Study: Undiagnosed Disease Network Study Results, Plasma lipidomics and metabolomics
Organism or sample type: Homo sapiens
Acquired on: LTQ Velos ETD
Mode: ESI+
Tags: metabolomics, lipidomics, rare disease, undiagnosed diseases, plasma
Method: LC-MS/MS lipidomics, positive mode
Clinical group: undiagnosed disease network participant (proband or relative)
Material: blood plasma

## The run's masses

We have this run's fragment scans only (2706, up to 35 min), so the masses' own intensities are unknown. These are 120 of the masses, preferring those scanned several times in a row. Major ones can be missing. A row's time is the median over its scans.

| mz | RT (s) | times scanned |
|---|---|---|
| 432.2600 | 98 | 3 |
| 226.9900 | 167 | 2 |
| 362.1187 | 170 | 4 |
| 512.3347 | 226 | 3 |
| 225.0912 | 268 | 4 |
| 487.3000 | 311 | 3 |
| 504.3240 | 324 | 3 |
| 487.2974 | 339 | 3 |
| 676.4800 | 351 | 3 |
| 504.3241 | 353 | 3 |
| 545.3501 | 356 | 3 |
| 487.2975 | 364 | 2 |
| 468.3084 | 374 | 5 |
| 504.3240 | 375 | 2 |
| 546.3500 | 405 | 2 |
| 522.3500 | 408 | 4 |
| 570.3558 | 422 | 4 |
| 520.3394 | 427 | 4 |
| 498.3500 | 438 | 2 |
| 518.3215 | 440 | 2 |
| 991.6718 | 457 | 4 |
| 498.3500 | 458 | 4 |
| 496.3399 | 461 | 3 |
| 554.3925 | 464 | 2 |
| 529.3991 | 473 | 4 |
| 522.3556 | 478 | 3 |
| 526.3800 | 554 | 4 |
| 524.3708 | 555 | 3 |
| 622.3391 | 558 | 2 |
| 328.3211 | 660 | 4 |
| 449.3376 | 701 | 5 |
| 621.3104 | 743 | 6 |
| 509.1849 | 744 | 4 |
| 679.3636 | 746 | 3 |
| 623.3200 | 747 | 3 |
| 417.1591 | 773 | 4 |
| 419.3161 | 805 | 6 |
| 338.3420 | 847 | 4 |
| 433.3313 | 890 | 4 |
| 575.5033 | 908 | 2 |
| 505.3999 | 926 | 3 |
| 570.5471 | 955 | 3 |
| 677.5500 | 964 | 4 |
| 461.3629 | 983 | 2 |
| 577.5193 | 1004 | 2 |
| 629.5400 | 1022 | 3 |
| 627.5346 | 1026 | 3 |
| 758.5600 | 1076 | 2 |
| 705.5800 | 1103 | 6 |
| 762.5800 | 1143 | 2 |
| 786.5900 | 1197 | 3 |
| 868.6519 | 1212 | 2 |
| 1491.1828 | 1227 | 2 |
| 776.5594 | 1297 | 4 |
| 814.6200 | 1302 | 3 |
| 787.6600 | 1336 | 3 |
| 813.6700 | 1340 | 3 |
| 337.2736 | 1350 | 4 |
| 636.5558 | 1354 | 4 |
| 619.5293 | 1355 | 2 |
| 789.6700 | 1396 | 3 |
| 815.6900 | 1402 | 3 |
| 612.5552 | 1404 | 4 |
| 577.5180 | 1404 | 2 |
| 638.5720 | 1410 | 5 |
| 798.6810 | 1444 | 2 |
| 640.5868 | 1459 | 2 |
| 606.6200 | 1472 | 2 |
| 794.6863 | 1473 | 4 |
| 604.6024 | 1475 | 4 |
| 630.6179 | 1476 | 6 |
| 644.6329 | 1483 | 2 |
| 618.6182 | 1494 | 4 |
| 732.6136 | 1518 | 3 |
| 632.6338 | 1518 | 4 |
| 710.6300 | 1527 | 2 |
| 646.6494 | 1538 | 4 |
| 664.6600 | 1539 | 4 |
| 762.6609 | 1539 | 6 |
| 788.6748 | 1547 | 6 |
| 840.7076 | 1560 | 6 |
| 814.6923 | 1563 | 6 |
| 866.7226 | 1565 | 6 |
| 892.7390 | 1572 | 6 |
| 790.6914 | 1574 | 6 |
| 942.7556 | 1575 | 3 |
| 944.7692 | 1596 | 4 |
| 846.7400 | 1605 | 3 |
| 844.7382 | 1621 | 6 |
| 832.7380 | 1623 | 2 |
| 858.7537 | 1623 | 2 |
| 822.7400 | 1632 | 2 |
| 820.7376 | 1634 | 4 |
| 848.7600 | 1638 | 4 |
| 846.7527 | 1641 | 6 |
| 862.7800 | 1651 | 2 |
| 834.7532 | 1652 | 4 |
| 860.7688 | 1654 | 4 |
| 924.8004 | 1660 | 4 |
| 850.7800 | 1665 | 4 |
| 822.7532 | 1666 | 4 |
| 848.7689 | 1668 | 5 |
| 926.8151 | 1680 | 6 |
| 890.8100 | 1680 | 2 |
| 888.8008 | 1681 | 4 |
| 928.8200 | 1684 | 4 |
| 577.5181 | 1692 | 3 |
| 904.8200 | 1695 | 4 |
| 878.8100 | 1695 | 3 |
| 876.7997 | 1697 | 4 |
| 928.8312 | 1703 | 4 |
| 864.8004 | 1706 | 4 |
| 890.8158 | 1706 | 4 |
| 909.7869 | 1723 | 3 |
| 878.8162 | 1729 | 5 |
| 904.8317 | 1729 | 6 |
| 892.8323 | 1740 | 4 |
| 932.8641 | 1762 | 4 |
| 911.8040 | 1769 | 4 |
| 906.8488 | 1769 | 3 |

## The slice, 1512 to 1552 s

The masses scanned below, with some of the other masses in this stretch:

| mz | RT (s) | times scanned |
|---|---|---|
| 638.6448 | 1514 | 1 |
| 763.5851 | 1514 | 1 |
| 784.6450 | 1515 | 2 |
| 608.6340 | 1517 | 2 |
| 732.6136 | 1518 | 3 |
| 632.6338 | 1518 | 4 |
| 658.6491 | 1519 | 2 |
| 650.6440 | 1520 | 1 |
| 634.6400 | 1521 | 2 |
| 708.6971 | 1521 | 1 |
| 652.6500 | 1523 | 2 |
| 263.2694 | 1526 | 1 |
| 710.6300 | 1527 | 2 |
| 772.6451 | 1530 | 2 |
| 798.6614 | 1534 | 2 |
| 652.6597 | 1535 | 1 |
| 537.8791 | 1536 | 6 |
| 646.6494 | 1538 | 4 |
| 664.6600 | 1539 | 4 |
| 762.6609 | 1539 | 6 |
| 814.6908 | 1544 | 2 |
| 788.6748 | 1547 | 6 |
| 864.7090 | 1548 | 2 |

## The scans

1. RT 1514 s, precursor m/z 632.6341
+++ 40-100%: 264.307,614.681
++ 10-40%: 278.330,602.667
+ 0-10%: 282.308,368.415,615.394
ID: Reads as inorganic or metal-containing ion.

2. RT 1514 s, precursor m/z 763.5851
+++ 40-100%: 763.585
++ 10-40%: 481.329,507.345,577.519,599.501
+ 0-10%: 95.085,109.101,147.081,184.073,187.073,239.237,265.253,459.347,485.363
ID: Ion C47H80NaO6+, likely [M+Na]+ of C47H80O6; structure open. Likely class: Glycerolipids. This ion alone may not settle the call.
Assigned peaks:
- 763.585 precursor
- 507.345 C31H48NaO4+
- 485.363 C31H49O4+
- 459.347 C29H47O4+
- 265.253 C18H33O+
- 239.237 C16H31O+
- 187.073 C10H12NaO2+
- 147.081 C10H11O+
- 109.101 C8H13+

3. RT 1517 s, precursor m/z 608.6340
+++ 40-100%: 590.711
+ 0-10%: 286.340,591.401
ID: Best ion formula, uncertain: C40H82NO2+. Some main peaks are unassigned, so the spectrum may be mixed.

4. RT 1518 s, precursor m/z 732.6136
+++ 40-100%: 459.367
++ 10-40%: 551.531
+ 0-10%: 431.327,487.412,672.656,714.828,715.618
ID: Best ion formula, uncertain: C43H83NNaO6+. This ion alone may not settle the call.
Assigned peaks:
- 459.367 C26H51O6+

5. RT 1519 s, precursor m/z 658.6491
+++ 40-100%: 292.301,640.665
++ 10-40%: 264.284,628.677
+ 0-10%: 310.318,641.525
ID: Ion formula C44H84NO2+; adduct and structure open. This scan alone may not settle the call.

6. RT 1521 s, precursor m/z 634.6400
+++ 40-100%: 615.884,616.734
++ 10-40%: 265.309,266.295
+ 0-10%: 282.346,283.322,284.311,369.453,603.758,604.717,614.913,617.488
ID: Best ion formula, uncertain: C42H82NO2+. What was isolated is the M+2 isotope of that ion.

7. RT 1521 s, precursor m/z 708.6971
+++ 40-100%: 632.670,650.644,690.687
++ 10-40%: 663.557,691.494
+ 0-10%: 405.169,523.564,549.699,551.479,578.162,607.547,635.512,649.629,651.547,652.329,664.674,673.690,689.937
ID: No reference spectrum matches. Formula candidates: C44H90N3O3+, score 0.11. Neutral losses: H2O to 690.687.

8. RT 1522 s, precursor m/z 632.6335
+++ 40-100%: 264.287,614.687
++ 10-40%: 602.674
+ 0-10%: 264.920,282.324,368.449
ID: Best ion formula, uncertain: C42H82NO2+. This scan alone may not settle the call. Some main peaks are unassigned, so the spectrum may be mixed.

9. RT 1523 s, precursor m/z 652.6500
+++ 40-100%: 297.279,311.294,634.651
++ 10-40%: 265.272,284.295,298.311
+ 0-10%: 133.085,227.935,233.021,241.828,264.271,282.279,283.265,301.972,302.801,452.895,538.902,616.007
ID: Best ion formula, uncertain: C42H84NO3+. What was isolated is the M+2 isotope of that ion.

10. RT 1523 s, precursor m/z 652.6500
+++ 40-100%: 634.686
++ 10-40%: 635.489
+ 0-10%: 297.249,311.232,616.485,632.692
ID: Best ion formula, uncertain: C42H84NO3+. What was isolated is the M+2 isotope of that ion.

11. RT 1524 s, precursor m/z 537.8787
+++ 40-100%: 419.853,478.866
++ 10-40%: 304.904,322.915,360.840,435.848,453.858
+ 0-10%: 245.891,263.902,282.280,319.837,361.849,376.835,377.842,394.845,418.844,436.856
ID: Reads as inorganic or metal-containing ion.

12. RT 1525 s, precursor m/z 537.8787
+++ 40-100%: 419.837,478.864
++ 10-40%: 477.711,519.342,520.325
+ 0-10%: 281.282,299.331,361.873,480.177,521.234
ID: Reads as inorganic or metal-containing ion. This scan alone may not settle the call.

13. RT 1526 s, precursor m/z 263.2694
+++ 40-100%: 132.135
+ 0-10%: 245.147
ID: Best ion formula, uncertain: C14H35N2O2+. This scan alone may not settle the call. Some main peaks are unassigned, so the spectrum may be mixed.

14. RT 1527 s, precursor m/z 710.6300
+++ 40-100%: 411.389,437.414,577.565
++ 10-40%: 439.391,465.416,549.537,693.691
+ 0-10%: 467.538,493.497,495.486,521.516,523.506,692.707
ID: Ion formula C43H84NO6+; adduct and structure open. This scan alone may not settle the call.

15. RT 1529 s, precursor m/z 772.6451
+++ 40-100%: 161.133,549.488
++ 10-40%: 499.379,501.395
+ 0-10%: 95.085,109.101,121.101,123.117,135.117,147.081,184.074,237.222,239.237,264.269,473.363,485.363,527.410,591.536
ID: Best ion formula, uncertain: C48H86NO6+.
Assigned peaks:
- 591.536 C38H71O4+
- 549.488 C35H65O4+
- 527.410 C34H55O4+
- 501.395 C32H53O4+
- 499.379 C32H51O4+
- 473.363 C30H49O4+
- 264.269 C18H34N+
- 239.237 C16H31O+
- 237.222 C16H29O+
- 161.133 C12H17+
- 147.081 C10H11O+
- 109.101 C8H13+
- 95.085 C7H11+

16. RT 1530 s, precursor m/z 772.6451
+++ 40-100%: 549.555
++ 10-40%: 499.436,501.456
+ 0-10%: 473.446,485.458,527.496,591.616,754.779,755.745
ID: Ion formula C48H86NO6+; adduct and structure open. This scan alone may not settle the call.

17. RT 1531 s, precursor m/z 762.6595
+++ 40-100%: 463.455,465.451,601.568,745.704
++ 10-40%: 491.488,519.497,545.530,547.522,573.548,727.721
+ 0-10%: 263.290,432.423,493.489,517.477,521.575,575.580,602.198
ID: Ion formula C47H88NO6+; adduct and structure open. This scan alone may not settle the call.

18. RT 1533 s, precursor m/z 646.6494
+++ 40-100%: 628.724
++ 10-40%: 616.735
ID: Ion formula C43H84NO2+; adduct and structure open. This scan alone may not settle the call. Some main peaks are unassigned, so the spectrum may be mixed.

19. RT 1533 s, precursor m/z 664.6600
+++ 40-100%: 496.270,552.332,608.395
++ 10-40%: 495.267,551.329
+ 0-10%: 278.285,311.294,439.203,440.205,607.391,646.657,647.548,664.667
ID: Best ion formula, uncertain: C43H86NO3+. Some main peaks are unassigned, so the spectrum may be mixed.

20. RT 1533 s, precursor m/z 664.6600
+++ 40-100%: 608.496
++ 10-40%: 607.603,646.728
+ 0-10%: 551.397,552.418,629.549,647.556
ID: Best ion formula, uncertain: C43H86NO3+. This scan alone may not settle the call. Some main peaks are unassigned, so the spectrum may be mixed.

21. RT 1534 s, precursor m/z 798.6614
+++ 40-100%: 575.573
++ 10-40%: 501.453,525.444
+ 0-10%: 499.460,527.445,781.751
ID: Ion formula C50H88NO6+; adduct and structure open. This scan alone may not settle the call.

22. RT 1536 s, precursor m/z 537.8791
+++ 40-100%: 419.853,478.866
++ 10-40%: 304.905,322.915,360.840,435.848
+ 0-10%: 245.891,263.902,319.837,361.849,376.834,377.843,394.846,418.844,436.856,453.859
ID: Reads as inorganic or metal-containing ion.

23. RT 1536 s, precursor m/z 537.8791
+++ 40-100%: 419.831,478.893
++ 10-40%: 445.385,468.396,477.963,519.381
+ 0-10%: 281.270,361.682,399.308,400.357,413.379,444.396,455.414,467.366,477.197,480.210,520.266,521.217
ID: Reads as inorganic or metal-containing ion. This scan alone may not settle the call.

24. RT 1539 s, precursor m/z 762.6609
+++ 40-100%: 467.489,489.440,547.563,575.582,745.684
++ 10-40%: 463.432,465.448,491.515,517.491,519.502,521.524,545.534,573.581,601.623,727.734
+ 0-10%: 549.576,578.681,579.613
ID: Best ion formula, uncertain: C47H88NO6+. This scan alone may not settle the call.

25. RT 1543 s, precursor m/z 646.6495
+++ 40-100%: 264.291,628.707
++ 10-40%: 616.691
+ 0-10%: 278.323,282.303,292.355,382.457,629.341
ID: Ion formula C43H84NO2+; adduct and structure open. This scan alone may not settle the call. Some main peaks are unassigned, so the spectrum may be mixed.

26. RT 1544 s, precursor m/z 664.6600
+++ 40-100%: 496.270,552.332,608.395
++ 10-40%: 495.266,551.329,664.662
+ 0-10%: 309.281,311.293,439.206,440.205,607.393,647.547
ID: Best ion formula, uncertain: C43H86NO3+. Some main peaks are unassigned, so the spectrum may be mixed.

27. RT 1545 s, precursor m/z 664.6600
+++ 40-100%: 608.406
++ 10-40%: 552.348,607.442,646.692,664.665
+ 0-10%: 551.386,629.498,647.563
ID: Best ion formula, uncertain: C43H86NO3+. This scan alone may not settle the call. Some main peaks are unassigned, so the spectrum may be mixed.

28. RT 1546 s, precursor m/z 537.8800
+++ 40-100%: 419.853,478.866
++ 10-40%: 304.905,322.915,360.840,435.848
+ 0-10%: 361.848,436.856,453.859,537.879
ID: Reads as inorganic or metal-containing ion.

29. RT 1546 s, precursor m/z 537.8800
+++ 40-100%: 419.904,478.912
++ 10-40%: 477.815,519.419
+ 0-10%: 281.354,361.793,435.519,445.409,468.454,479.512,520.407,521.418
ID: Reads as inorganic or metal-containing ion.

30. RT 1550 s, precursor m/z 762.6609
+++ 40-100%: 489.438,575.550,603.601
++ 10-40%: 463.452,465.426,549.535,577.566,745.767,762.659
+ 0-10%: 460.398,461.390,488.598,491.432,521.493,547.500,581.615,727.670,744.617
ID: Best ion formula, uncertain: C47H88NO6+. This scan alone may not settle the call.

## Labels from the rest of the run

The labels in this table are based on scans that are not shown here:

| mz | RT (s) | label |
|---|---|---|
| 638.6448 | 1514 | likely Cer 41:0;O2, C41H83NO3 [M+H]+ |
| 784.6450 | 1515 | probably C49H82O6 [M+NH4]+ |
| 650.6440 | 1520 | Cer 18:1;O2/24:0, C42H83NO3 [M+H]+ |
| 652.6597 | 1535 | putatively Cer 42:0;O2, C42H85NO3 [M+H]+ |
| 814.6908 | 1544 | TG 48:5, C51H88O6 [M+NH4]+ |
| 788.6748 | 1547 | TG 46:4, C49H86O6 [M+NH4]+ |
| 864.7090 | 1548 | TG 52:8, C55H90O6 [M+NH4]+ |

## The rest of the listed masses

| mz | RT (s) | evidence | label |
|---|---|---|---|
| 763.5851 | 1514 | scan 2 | probably C47H80O6 [M+Na]+ |
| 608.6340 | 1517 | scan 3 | tentatively C40H82NO2+ (the spectrum may be mixed) |
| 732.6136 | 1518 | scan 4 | tentatively C43H83NNaO6+ |
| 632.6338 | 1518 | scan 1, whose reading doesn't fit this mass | not assigned |
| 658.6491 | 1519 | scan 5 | probably C44H84NO2+ |
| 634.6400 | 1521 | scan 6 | perhaps an isotope peak of C42H82NO2+ |
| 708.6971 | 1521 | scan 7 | not assigned |
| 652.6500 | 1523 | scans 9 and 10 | perhaps an isotope peak of C42H84NO3+ |
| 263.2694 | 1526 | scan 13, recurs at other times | tentatively C14H35N2O2+ (the spectrum may be mixed) (perhaps background, or a peak's tail) |
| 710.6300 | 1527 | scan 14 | probably C43H84NO6+ |
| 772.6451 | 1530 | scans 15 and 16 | tentatively C48H86NO6+ |
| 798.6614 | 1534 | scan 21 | probably C50H88NO6+ |
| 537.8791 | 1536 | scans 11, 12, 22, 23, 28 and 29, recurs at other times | probably an inorganic or metal-containing ion (perhaps background, or a peak's tail) |
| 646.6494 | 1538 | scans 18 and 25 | probably C43H84NO2+ (the spectrum may be mixed) |
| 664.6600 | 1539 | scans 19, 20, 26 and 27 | tentatively C43H86NO3+ (the spectrum may be mixed) |
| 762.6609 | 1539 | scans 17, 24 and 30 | probably C47H88NO6+ |